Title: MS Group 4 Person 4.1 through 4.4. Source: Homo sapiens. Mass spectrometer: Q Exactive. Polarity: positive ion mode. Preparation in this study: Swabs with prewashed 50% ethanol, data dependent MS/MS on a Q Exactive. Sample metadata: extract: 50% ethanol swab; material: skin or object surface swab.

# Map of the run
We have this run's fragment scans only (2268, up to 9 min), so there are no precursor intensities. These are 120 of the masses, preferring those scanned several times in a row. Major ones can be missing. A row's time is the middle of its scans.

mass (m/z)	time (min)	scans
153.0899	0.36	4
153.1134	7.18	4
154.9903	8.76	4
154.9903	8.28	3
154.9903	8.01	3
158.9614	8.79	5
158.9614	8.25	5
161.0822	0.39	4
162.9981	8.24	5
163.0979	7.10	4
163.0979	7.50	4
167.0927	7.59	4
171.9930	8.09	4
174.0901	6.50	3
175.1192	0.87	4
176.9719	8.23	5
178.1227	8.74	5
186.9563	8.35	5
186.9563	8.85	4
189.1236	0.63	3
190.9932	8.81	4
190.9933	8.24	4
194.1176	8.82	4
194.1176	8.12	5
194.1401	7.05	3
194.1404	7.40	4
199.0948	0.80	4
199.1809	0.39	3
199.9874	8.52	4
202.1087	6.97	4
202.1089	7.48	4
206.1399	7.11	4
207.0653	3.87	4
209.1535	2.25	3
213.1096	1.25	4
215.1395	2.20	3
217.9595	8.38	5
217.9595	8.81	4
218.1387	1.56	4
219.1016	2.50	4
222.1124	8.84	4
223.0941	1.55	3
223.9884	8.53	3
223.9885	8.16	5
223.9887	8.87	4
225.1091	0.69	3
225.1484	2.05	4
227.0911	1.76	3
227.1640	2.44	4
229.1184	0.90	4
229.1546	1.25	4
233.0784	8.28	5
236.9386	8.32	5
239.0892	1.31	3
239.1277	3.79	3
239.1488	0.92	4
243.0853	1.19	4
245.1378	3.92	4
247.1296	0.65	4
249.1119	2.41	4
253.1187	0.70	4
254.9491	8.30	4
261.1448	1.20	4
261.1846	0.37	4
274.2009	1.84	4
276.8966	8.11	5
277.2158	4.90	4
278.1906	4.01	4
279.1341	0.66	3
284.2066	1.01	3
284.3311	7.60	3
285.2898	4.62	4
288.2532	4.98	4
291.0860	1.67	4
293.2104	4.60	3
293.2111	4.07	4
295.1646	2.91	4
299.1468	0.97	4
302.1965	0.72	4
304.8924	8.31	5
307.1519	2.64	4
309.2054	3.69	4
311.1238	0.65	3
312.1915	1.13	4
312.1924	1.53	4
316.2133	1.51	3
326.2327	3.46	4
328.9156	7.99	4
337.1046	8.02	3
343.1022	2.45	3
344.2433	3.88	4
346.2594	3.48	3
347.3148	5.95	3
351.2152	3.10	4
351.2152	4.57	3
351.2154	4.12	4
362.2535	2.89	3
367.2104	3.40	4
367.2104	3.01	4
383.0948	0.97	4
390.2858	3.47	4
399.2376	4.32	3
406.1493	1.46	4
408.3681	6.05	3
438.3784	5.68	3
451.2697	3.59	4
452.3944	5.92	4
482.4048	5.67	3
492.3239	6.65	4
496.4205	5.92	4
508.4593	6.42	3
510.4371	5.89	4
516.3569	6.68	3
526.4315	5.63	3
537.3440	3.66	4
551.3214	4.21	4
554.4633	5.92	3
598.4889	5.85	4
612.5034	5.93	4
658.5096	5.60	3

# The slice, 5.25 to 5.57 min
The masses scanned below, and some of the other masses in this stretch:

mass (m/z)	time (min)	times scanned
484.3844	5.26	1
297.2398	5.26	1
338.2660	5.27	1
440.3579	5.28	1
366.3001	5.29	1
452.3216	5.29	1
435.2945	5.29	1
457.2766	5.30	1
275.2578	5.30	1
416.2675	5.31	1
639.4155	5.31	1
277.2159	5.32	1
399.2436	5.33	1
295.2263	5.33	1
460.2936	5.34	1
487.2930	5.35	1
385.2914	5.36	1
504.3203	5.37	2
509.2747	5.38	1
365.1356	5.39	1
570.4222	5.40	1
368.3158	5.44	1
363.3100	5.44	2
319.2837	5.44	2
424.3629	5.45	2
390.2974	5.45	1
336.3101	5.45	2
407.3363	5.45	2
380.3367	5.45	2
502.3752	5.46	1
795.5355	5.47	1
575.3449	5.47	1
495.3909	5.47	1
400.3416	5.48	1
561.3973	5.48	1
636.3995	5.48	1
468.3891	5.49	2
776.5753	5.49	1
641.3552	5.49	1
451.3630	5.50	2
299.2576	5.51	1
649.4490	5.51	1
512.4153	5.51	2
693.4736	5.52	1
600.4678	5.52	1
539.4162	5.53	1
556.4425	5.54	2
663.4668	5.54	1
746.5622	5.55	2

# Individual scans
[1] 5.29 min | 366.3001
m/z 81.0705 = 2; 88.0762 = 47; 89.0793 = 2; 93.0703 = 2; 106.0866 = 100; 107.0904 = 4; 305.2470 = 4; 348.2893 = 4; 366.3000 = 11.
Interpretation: A weak lead: FA 18:3 amide of diethanolamine, C22H39NO3, [M+H]+.
Fragment ions:
  366.3000 = C22H40NO3+ (precursor)
  106.0866 = C4H12NO2+
  88.0762 = C4H10NO+

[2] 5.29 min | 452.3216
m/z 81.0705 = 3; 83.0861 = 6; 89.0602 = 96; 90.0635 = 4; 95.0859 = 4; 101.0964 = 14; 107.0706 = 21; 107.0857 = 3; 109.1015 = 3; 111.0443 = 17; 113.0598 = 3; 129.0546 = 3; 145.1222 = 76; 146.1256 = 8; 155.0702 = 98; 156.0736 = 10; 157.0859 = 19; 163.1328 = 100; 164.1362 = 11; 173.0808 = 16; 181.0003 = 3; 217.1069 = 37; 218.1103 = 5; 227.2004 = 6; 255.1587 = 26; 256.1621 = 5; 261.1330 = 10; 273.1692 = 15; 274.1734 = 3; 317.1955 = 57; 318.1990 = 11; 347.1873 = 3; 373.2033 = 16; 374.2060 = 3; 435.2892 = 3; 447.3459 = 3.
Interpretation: Tentatively Bis[2-(2-butoxyethoxy)ethyl] hexandioate, CCCCOCCOCCOC(=O)CCCCC(=O)OCCOCCOCCCC (C22H42O8, [M+NH4]+).
Structure candidates for C22H42O8 [M+NH4]+, most likely first:
  Bis[2-(2-butoxyethoxy)ethyl] hexandioate, CCCCOCCOCCOC(=O)CCCCC(=O)OCCOCCOCCCC 0.69
  bis[2-(2-butoxyethoxy)ethyl] 2-propylpropanedioate, CCCCOCCOCCOC(=O)C(CCC)C(=O)OCCOCCOCCCC 0.03
  something else 0.28
Fragment ions:
  227.2004 = C14H27O2+
  217.1069 = C10H17O5+
  173.0808 = C8H13O4+
  163.1328 = C8H19O3+
  157.0859 = C8H13O3+
  155.0702 = C8H11O3+
  145.1222 = C8H17O2+
  111.0443 = C6H7O2+
  107.0706 = C4H11O3+
  101.0964 = C6H13O+
  95.0859 = C7H11+
  89.0602 = C4H9O2+
  83.0861 = C6H11+

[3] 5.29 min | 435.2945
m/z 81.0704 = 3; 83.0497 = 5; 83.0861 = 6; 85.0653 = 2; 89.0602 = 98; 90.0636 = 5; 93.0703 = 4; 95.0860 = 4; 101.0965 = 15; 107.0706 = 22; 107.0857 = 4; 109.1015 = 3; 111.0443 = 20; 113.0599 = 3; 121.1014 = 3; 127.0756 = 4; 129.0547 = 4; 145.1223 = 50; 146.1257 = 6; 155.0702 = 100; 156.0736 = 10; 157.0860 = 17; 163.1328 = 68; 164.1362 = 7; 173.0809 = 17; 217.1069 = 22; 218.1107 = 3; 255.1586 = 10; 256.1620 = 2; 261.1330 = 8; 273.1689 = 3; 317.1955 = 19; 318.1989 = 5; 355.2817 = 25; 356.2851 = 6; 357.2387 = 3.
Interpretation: Appears at about the same time as scan 2, and the two masses fit one molecule, C22H42O8, as [M+NH4]+ there and [M+H]+ here. Bis[2-(2-butoxyethoxy)ethyl] hexandioate, C22H42O8, [M+H]+, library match (level 2). SMILES C(CC)COCCOCCOC(=O)CCCCC(=O)OCCOCCOCCCC.
Fragment ions:
  317.1955 = C16H29O6+ (*CCOC(=O)CCCCC(=O)OCCOCCOCCCC)
  273.1689 = C14H25O5+ (*C(=O)CCCCC(=O)OCCOCCOCCCC)
  261.1330 = C12H21O6+
  217.1069 = C10H17O5+
  173.0809 = C8H13O4+
  163.1328 = C8H19O3+ (*OCCOCCOCCCC)
  157.0860 = C8H13O3+
  155.0702 = C8H11O3+
  145.1223 = C8H17O2+ (*CCOCCOCCCC)
  129.0547 = C6H9O3+
  127.0756 = C7H11O2+
  113.0599 = C6H9O2+
  111.0443 = C6H7O2+
  107.0706 = C4H11O3+
  101.0965 = C6H13O+ (*CCOCCCC)
  89.0602 = C4H9O2+
  85.0653 = C5H9O+
  83.0861 = C6H11+
  83.0497 = C5H7O+

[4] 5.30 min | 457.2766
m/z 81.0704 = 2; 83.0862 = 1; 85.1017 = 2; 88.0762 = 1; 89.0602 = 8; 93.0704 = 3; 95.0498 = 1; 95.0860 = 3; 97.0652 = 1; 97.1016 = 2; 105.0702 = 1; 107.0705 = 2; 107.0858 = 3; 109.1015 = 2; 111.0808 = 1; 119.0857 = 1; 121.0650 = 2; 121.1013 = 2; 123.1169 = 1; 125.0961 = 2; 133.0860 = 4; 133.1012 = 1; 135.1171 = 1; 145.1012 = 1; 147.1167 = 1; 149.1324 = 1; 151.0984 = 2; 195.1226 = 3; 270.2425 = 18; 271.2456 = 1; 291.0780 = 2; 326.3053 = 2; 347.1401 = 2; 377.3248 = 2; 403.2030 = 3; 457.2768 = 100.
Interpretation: Comes out with scan 3, and the two masses fit one molecule, C22H42O8, as [M+H]+ there and [M+Na]+ here. So this ion is probably C22H42NaO8+.
Fragment ions:
  457.2768 = C22H42NaO8+ (precursor)
  195.1226 = C8H19O5+
  149.1324 = C11H17+
  147.1167 = C11H15+
  145.1012 = C11H13+
  135.1171 = C10H15+
  133.1012 = C10H13+
  133.0860 = C6H13O3+
  125.0961 = C8H13O+
  123.1169 = C9H15+
  121.1013 = C9H13+
  121.0650 = C8H9O+
  119.0857 = C9H11+
  111.0808 = C7H11O+
  109.1015 = C8H13+
  107.0858 = C8H11+
  107.0705 = C4H11O3+
  105.0702 = C8H9+
  97.1016 = C7H13+
  97.0652 = C6H9O+
  95.0860 = C7H11+
  95.0498 = C6H7O+
  93.0704 = C7H9+
  89.0602 = C4H9O2+
  85.1017 = C6H13+
  83.0862 = C6H11+
  81.0704 = C6H9+

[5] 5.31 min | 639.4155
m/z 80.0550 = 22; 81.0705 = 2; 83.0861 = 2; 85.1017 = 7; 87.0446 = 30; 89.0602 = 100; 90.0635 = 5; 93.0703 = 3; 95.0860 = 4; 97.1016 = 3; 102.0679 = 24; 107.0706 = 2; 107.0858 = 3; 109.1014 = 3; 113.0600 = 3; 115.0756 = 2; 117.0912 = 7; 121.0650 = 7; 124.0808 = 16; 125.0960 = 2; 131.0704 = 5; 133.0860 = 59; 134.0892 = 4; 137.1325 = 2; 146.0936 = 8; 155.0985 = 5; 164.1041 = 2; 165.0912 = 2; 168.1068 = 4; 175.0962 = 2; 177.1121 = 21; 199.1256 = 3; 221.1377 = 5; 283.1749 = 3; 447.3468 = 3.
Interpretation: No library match. No confident formula. Low-mass fragments fit 133.0860 C6H13O3+, 131.0704 C6H11O3+, 121.0650 C8H9O+, 117.0912 C6H13O2+, 89.0602 C4H9O2+, 87.0446 C4H7O2+, 85.1017 C6H13+. Often a marker: 133.0860 (polyethylene glycol unit), 89.0602 (polyethylene glycol unit); isomers are possible.

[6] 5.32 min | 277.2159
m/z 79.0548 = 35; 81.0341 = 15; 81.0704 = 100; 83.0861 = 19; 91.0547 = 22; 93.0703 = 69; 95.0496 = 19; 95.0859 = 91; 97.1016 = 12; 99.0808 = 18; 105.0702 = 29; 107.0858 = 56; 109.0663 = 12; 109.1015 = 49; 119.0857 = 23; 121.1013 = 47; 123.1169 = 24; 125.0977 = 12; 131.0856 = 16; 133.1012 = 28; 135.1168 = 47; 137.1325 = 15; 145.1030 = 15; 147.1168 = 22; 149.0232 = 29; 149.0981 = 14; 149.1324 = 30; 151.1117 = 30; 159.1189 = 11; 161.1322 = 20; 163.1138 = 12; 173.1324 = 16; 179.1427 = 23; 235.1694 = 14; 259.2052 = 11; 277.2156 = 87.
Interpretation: Composition C18H29O2+; not identified further.
Fragment ions:
  277.2156 = C18H29O2+ (precursor)
  259.2052 = C18H27O+
  235.1694 = C15H23O2+
  179.1427 = C12H19O+
  173.1324 = C13H17+
  161.1322 = C12H17+
  151.1117 = C10H15O+
  149.1324 = C11H17+
  147.1168 = C11H15+
  137.1325 = C10H17+
  135.1168 = C10H15+
  133.1012 = C10H13+
  131.0856 = C10H11+
  123.1169 = C9H15+
  121.1013 = C9H13+
  119.0857 = C9H11+
  109.1015 = C8H13+
  107.0858 = C8H11+
  105.0702 = C8H9+
  99.0808 = C6H11O+
  97.1016 = C7H13+
  95.0859 = C7H11+
  95.0496 = C6H7O+
  93.0703 = C7H9+
  91.0547 = C7H7+
  83.0861 = C6H11+
  81.0704 = C6H9+
  81.0341 = C5H5O+
  79.0548 = C6H7+

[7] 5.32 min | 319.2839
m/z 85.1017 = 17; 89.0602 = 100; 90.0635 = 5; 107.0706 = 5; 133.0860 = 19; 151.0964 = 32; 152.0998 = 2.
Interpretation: Tentative: Triethylene Glycol Monododecyl Ether (C18H38O4, [M+H]+), CCCCCCCCCCCCOCCOCCOCCO, or a close isomer. The spectrum does not place double bonds or branches.
Fragment ions:
  151.0964 = C6H15O4+
  107.0706 = C4H11O3+
  85.1017 = C6H13+

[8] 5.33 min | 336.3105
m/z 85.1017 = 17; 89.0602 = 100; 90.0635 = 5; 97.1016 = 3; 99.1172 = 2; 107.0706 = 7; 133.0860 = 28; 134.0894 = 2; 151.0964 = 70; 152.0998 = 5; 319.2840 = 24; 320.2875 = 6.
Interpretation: Appears at about the same time as scan 7, and together they fit one molecule, C18H38O4, as [M+H]+ there and [M+NH4]+ here. Likely Triethylene Glycol Monododecyl Ether, CCCCCCCCCCCCOCCOCCOCCO or a close isomer (C18H38O4, [M+NH4]+). Likely class: Organooxygen compounds.
Fragment ions:
  319.2840 = C18H39O4+
  151.0964 = C6H15O4+
  107.0706 = C4H11O3+
  85.1017 = C6H13+

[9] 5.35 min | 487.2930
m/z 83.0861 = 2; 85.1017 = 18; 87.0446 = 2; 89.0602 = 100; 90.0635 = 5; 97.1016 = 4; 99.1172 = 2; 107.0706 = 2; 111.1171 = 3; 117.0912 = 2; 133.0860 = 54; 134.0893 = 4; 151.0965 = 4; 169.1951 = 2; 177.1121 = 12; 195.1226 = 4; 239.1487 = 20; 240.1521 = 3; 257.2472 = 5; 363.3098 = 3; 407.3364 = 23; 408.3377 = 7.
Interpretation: [M+H]+ of C22H46O9S; a weak lead is C12-alkyl-5-ethoxy-sulfate, CCCCCCCCCCCCOCCOCCOCCOCCOCCOS(=O)(=O)O or something close to it. Likely class: Organic sulfuric acids and derivatives.
Fragment ions:
  407.3364 = C22H47O6+
  257.2472 = C16H33O2+
  239.1487 = C10H23O6+
  177.1121 = C8H17O4+
  151.0965 = C6H15O4+
  133.0860 = C6H13O3+
  89.0602 = C4H9O2+
  85.1017 = C6H13+

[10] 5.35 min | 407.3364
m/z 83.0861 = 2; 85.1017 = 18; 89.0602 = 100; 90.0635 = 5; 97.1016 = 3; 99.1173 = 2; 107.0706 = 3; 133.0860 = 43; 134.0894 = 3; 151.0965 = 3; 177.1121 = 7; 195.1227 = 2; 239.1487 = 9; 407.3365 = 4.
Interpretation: Tentative: Laureth-5 (C22H46O6, [M+H]+), CCCCCCCCCCCCOCCOCCOCCOCCOCCO, or a close isomer. Chain isomers are possible. Belongs to Organic oxygen compounds > Organooxygen compounds.
Fragment ions:
  407.3365 = C22H47O6+ (precursor)
  239.1487 = C10H23O6+
  195.1227 = C8H19O5+
  151.0965 = C6H15O4+
  99.1173 = C7H15+
  97.1016 = C7H13+
  85.1017 = C6H13+

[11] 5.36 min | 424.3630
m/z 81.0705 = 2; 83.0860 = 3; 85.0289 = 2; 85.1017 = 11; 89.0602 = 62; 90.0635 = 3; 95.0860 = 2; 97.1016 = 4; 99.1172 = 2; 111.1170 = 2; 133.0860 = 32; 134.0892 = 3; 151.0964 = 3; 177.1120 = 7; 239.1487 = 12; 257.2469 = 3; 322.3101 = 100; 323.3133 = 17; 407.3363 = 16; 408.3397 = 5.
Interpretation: Comes out with scan 10, and together they fit one molecule, C22H46O6, as [M+H]+ there and [M+NH4]+ here. So this ion is probably C22H50NO6+.
Fragment ions:
  407.3363 = C22H47O6+
  322.3101 = C21H40NO+
  239.1487 = C10H23O6+
  85.1017 = C6H13+

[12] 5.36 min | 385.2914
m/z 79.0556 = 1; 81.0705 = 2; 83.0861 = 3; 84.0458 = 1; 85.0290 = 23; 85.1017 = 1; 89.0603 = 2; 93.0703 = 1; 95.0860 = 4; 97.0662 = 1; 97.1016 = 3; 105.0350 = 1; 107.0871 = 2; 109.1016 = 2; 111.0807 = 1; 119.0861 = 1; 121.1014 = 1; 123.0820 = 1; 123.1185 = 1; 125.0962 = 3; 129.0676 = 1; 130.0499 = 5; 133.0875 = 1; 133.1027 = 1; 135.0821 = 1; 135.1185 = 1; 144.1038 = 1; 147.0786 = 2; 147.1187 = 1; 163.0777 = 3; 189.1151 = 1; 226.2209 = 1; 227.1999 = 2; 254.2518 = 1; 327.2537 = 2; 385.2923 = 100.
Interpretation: Likely 3,6,9,12-Tetraoxatetracosan-1-ol, CCCCCCCCCCCCOCCOCCOCCOCCO or a close isomer (C20H42O5, [M+Na]+). Likely class: Organooxygen compounds. Another ion of the same compound would help confirm this.
Fragment ions:
  385.2923 = C20H42NaO5+ (precursor)
  227.1999 = C14H27O2+
  125.0962 = C8H13O+
  121.1014 = C9H13+
  119.0861 = C9H11+
  111.0807 = C7H11O+
  109.1016 = C8H13+
  97.1016 = C7H13+
  95.0860 = C7H11+
  93.0703 = C7H9+
  85.1017 = C6H13+
  85.0290 = C4H5O2+
  83.0861 = C6H11+
  81.0705 = C6H9+

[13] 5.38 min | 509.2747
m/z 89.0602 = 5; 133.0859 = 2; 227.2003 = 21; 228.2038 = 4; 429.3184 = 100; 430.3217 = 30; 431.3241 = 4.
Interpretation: Appears at about the same time as scan 9, and the two masses fit one molecule, C22H46O9S, as [M+H]+ there and [M+Na]+ here. [M+Na]+ of C22H46O9S; a weak lead is C12-alkyl-5-ethoxy-sulfate, CCCCCCCCCCCCOCCOCCOCCOCCOCCOS(=O)(=O)O or something close to it. Likely class: Organic sulfuric acids and derivatives.
Fragment ions:
  429.3184 = C22H46NaO6+
  227.2003 = C14H27O2+
  89.0602 = C4H9O2+

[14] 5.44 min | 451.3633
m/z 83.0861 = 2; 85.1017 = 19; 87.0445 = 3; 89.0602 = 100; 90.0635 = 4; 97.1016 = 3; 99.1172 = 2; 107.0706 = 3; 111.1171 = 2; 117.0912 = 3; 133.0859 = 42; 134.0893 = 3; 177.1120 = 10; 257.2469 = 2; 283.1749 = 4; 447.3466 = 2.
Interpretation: Composition C24H51O7+; not identified further. Likely class: Organooxygen compounds.
Fragment ions:
  283.1749 = C12H27O7+
  85.1017 = C6H13+

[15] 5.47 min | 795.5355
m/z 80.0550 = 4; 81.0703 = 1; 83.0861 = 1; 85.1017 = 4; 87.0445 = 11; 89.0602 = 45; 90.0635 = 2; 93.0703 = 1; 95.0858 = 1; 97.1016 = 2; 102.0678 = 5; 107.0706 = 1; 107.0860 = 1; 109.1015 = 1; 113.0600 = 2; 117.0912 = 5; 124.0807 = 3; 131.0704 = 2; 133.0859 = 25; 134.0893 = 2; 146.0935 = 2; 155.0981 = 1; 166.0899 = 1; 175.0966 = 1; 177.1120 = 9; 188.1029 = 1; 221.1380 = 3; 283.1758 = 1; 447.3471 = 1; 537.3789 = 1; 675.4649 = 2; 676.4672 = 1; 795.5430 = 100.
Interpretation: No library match. No confident formula. Low-mass fragments fit 133.0859 C6H13O3+, 117.0912 C6H13O2+, 89.0602 C4H9O2+, 87.0445 C4H7O2+, 85.1017 C6H13+. Often a marker: 133.0859 (polyethylene glycol unit), 89.0602 (polyethylene glycol unit); isomers are possible.

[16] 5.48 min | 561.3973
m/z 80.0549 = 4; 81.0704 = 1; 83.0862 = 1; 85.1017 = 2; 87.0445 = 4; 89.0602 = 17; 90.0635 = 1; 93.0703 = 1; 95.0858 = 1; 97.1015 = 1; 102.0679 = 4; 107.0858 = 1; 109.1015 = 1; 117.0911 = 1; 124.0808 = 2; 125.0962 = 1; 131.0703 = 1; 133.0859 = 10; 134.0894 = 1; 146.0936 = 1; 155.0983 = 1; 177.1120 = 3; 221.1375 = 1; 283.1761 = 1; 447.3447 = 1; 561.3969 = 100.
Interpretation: Ion formula probably C28H58NaO9+.
Structure candidates for C28H58O9 [M+Na]+, most likely first:
  Octaethylene glycol monododecyl ether, CCCCCCCCCCCCOCCOCCOCCOCCOCCOCCOCCOCCO 0.47
  something else 0.53
Fragment ions:
  561.3969 = C28H58NaO9+ (precursor)
  221.1375 = C10H21O5+
  177.1120 = C8H17O4+
  133.0859 = C6H13O3+
  125.0962 = C8H13O+
  117.0911 = C6H13O2+
  109.1015 = C8H13+
  107.0858 = C8H11+
  97.1015 = C7H13+
  95.0858 = C7H11+
  89.0602 = C4H9O2+
  87.0445 = C4H7O2+
  85.1017 = C6H13+
  81.0704 = C6H9+

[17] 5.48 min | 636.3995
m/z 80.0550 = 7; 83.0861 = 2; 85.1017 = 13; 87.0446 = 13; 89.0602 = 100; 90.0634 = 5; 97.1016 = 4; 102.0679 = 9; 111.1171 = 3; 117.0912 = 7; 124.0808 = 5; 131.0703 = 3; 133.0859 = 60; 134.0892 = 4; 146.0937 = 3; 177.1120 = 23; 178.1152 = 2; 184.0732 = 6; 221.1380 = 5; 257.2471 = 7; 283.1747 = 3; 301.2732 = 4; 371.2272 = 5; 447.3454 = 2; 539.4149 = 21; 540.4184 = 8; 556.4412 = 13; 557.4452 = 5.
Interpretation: Likely CCCCCCCCCCCCOCCOCCOCCOCCOCCOCCOCCOCCOS(=O)(=O)O or a close isomer (C28H58O12S, [M+NH4]+). Likely class: Organic sulfuric acids and derivatives.
Fragment ions:
  539.4149 = C28H59O9+
  371.2272 = C16H35O9+
  301.2732 = C18H37O3+
  257.2471 = C16H33O2+
  221.1380 = C10H21O5+
  177.1120 = C8H17O4+
  133.0859 = C6H13O3+
  117.0912 = C6H13O2+
  89.0602 = C4H9O2+
  87.0446 = C4H7O2+
  85.1017 = C6H13+

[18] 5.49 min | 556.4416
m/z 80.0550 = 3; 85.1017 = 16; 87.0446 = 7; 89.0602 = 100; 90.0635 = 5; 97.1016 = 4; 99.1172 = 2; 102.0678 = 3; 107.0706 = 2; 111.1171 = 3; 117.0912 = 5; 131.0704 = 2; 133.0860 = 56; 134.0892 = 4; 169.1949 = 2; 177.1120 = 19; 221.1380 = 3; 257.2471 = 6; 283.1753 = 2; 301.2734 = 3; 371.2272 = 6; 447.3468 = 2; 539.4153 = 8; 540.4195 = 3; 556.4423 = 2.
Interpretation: [M+NH4]+ of C28H58O9; a weak lead is Octaethylene glycol monododecyl ether, CCCCCCCCCCCCOCCOCCOCCOCCOCCOCCOCCOCCO or something close to it. Likely class: Organooxygen compounds.
Fragment ions:
  556.4423 = C28H62NO9+ (precursor)
  539.4153 = C28H59O9+
  371.2272 = C16H35O9+
  257.2471 = C16H33O2+
  177.1120 = C8H17O4+
  133.0860 = C6H13O3+
  117.0912 = C6H13O2+
  89.0602 = C4H9O2+
  87.0446 = C4H7O2+
  85.1017 = C6H13+

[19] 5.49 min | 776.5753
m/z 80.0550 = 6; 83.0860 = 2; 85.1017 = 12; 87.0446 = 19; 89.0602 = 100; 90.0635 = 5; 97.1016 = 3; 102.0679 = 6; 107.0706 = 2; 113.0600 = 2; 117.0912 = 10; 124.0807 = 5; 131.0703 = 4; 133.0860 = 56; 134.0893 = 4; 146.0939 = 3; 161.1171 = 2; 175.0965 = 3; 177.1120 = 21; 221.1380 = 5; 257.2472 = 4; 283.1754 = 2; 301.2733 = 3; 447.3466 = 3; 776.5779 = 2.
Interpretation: Ion C38H82NO14+, likely [M+NH4]+ of C38H78O14; structure open. Likely class: Organooxygen compounds.
Fragment ions:
  776.5779 = C38H82NO14+ (precursor)
  257.2472 = C16H33O2+
  221.1380 = C10H21O5+
  177.1120 = C8H17O4+
  133.0860 = C6H13O3+
  131.0703 = C6H11O3+
  117.0912 = C6H13O2+
  89.0602 = C4H9O2+
  87.0446 = C4H7O2+
  85.1017 = C6H13+

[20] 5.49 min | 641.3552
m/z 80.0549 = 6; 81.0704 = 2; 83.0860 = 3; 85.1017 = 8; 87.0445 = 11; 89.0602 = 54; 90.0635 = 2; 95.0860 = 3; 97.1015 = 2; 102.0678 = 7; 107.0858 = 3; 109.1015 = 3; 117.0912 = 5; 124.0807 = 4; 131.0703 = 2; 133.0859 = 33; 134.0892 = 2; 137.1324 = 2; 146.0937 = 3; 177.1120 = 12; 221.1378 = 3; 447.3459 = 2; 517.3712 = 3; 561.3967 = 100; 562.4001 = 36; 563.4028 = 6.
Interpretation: Elutes with scan 17, and the two masses fit one molecule, C28H58O12S, as [M+NH4]+ there and [M+Na]+ here. [M+Na]+ of C28H58O12S; a weak lead is CCCCCCCCCCCCOCCOCCOCCOCCOCCOCCOCCOCCOS(=O)(=O)O or something close to it. Likely class: Organic sulfuric acids and derivatives. Another ion of the same compound would help confirm this.
Fragment ions:
  561.3967 = C28H58NaO9+
  177.1120 = C8H17O4+
  133.0859 = C6H13O3+
  117.0912 = C6H13O2+
  89.0602 = C4H9O2+
  87.0445 = C4H7O2+
  85.1017 = C6H13+

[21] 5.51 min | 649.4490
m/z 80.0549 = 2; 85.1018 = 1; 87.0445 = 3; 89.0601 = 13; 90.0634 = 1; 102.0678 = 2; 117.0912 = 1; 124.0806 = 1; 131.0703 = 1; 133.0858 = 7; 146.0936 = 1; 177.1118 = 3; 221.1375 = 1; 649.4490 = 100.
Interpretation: [M+Na]+ of C32H66O11; a weak lead is CCCCCCCCCCCCOCCOCCOCCOCCOCCOCCOCCOCCOCCOCCO or something close to it. Another ion of the same compound would help confirm this.
Fragment ions:
  649.4490 = C32H66NaO11+ (precursor)
  221.1375 = C10H21O5+
  177.1118 = C8H17O4+
  133.0858 = C6H13O3+
  131.0703 = C6H11O3+
  117.0912 = C6H13O2+
  89.0601 = C4H9O2+
  87.0445 = C4H7O2+
  85.1018 = C6H13+

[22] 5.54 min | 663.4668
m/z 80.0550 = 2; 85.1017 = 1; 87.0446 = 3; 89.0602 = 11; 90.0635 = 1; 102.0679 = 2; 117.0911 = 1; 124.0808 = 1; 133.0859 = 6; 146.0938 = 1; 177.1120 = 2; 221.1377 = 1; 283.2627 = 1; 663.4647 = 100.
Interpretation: [M+Na]+ of C33H68O11; a weak lead is C13-Alcohol-10-ethoxylate, CCCCCCCCCCCCCOCCOCCOCCOCCOCCOCCOCCOCCOCCOCCO or something close to it. Another ion of the same compound would help confirm this.
Fragment ions:
  663.4647 = C33H68NaO11+ (precursor)
  283.2627 = C18H35O2+
  221.1377 = C10H21O5+
  177.1120 = C8H17O4+
  133.0859 = C6H13O3+
  117.0911 = C6H13O2+
  89.0602 = C4H9O2+
  87.0446 = C4H7O2+
  85.1017 = C6H13+

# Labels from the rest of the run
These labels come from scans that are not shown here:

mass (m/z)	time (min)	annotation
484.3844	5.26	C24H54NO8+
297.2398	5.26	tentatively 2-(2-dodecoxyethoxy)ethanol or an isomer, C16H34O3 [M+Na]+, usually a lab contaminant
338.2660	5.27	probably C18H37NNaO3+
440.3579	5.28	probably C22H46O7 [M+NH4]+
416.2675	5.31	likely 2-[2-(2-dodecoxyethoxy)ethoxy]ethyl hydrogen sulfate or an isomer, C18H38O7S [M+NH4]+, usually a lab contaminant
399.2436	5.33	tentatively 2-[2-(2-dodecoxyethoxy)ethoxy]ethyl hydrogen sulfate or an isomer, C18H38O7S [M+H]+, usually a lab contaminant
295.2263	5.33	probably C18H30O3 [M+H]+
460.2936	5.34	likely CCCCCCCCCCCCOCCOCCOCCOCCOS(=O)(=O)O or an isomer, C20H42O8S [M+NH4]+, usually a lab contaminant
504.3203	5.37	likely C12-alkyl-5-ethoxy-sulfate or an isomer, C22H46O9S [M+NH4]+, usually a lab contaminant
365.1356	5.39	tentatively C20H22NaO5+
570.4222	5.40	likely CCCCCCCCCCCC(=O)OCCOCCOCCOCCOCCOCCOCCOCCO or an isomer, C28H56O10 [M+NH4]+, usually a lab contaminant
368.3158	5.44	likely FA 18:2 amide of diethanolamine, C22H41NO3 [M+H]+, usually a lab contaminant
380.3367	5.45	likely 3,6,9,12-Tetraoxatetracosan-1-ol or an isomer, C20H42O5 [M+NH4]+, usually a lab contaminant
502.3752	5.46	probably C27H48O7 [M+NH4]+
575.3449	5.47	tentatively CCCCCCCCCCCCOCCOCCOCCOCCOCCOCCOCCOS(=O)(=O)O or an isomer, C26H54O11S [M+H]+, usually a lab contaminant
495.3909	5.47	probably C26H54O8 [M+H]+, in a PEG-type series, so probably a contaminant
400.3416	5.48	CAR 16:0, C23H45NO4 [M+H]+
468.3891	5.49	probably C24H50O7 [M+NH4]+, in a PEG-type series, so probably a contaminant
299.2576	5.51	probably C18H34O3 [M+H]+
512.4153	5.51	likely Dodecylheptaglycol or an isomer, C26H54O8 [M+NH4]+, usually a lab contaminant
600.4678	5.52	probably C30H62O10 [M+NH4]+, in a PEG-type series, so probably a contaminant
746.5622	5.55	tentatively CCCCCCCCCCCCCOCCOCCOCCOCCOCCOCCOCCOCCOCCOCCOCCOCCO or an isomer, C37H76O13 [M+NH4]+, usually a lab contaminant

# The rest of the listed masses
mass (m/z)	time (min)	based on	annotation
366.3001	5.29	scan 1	tentatively FA 18:3 amide of diethanolamine, C22H39NO3 [M+H]+
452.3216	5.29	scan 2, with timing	probably [M+NH4]+ of the molecule that gives 435.2945 (putatively Bis[2-(2-butoxyethoxy)ethyl] hexandioate), usually a lab contaminant
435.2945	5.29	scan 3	putatively Bis[2-(2-butoxyethoxy)ethyl] hexandioate, C22H42O8 [M+H]+, usually a lab contaminant
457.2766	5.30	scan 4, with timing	probably [M+Na]+ of the molecule that gives 435.2945 (putatively Bis[2-(2-butoxyethoxy)ethyl] hexandioate), usually a lab contaminant
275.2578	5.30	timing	probably [M+H]+ of the molecule that gives 297.2398 (tentatively 2-(2-dodecoxyethoxy)ethanol or an isomer), usually a lab contaminant
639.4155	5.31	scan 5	unknown
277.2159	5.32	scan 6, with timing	probably [M+H-H2O]+ of the molecule that gives 295.2263 (C18H30O3)
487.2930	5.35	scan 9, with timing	probably [M+H]+ of the molecule that gives 504.3203 (likely C12-alkyl-5-ethoxy-sulfate or an isomer), usually a lab contaminant
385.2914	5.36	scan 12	likely 3,6,9,12-Tetraoxatetracosan-1-ol or an isomer, C20H42O5 [M+Na]+, usually a lab contaminant
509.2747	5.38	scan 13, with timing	probably [M+Na]+ of the molecule that gives 504.3203 (likely C12-alkyl-5-ethoxy-sulfate or an isomer), usually a lab contaminant
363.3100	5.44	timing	probably [M+H]+ of the molecule that gives 385.2914 (likely 3,6,9,12-Tetraoxatetracosan-1-ol or an isomer), usually a lab contaminant
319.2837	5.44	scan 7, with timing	probably [M+H]+ of the molecule that gives 336.3101 (likely Triethylene Glycol Monododecyl Ether or an isomer), usually a lab contaminant
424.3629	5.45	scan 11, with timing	probably [M+NH4]+ of the molecule that gives 407.3363 (tentatively Laureth-5 or an isomer), usually a lab contaminant
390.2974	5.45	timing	probably [M+Na]+ of the molecule that gives 368.3158 (likely FA 18:2 amide of diethanolamine), usually a lab contaminant
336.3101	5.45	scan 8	likely Triethylene Glycol Monododecyl Ether or an isomer, C18H38O4 [M+NH4]+, usually a lab contaminant
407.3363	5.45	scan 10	tentatively Laureth-5 or an isomer, C22H46O6 [M+H]+, usually a lab contaminant
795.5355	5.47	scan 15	unknown
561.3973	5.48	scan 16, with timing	probably [M+Na]+ of the molecule that gives 556.4425 (tentatively Octaethylene glycol monododecyl ether or an isomer), usually a lab contaminant
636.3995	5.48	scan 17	likely CCCCCCCCCCCCOCCOCCOCCOCCOCCOCCOCCOCCOS(=O)(=O)O or an isomer, C28H58O12S [M+NH4]+, usually a lab contaminant
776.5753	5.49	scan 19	probably C38H78O14 [M+NH4]+
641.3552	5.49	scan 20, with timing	probably [M+Na]+ of the molecule that gives 636.3995 (C28H58O12S), usually a lab contaminant
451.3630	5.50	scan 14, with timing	probably [M+H]+ of the molecule that gives 468.3891 (C24H50O7), in a PEG-type series, so probably a contaminant
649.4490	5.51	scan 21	tentatively CCCCCCCCCCCCOCCOCCOCCOCCOCCOCCOCCOCCOCCOCCO or an isomer, C32H66O11 [M+Na]+, usually a lab contaminant
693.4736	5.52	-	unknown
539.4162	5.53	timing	probably [M+H]+ of the molecule that gives 556.4425 (tentatively Octaethylene glycol monododecyl ether or an isomer), usually a lab contaminant
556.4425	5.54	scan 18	tentatively Octaethylene glycol monododecyl ether or an isomer, C28H58O9 [M+NH4]+, usually a lab contaminant
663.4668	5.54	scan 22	tentatively C13-Alcohol-10-ethoxylate or an isomer, C33H68O11 [M+Na]+, usually a lab contaminant

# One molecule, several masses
- At 5.26 min, 2 masses probably come from one molecule, tentatively 2-(2-dodecoxyethoxy)ethanol or an isomer (C16H34O3), usually a lab contaminant: 297.2398 [M+Na]+ and 275.2578 [M+H]+.
- At 5.29 min, 3 masses probably come from one molecule, putatively Bis[2-(2-butoxyethoxy)ethyl] hexandioate (C22H42O8), usually a lab contaminant: 435.2945 [M+H]+, 457.2766 [M+Na]+ and 452.3216 [M+NH4]+.
- At 5.33 min, 2 masses probably come from one molecule, C18H30O3: 295.2263 [M+H]+ and 277.2159 [M+H-H2O]+.
- At 5.36 min, 2 masses probably come from one molecule, likely 3,6,9,12-Tetraoxatetracosan-1-ol or an isomer (C20H42O5), usually a lab contaminant: 385.2914 [M+Na]+ and 363.3100 [M+H]+.
- At 5.37 min, 3 masses probably come from one molecule, likely C12-alkyl-5-ethoxy-sulfate or an isomer (C22H46O9S), usually a lab contaminant: 504.3203 [M+NH4]+, 487.2930 [M+H]+ and 509.2747 [M+Na]+.
- At 5.44 min, 2 masses probably come from one molecule, likely FA 18:2 amide of diethanolamine (C22H41NO3), usually a lab contaminant: 368.3158 [M+H]+ and 390.2974 [M+Na]+.
- At 5.45 min, 2 masses probably come from one molecule, likely Triethylene Glycol Monododecyl Ether or an isomer (C18H38O4), usually a lab contaminant: 336.3101 [M+NH4]+ and 319.2837 [M+H]+.
- At 5.45 min, 2 masses probably come from one molecule, tentatively Laureth-5 or an isomer (C22H46O6), usually a lab contaminant: 407.3363 [M+H]+ and 424.3629 [M+NH4]+.
- At 5.48 min, 2 masses probably come from one molecule, likely CCCCCCCCCCCCOCCOCCOCCOCCOCCOCCOCCOCCOS(=O)(=O)O or an isomer (C28H58O12S), usually a lab contaminant: 636.3995 [M+NH4]+ and 641.3552 [M+Na]+.
- At 5.49 min, 2 masses probably come from one molecule, C24H50O7, in a PEG-type series, so probably a contaminant: 468.3891 [M+NH4]+ and 451.3630 [M+H]+.
- At 5.54 min, 3 masses probably come from one molecule, tentatively Octaethylene glycol monododecyl ether or an isomer (C28H58O9), usually a lab contaminant: 556.4425 [M+NH4]+, 539.4162 [M+H]+ and 561.3973 [M+Na]+.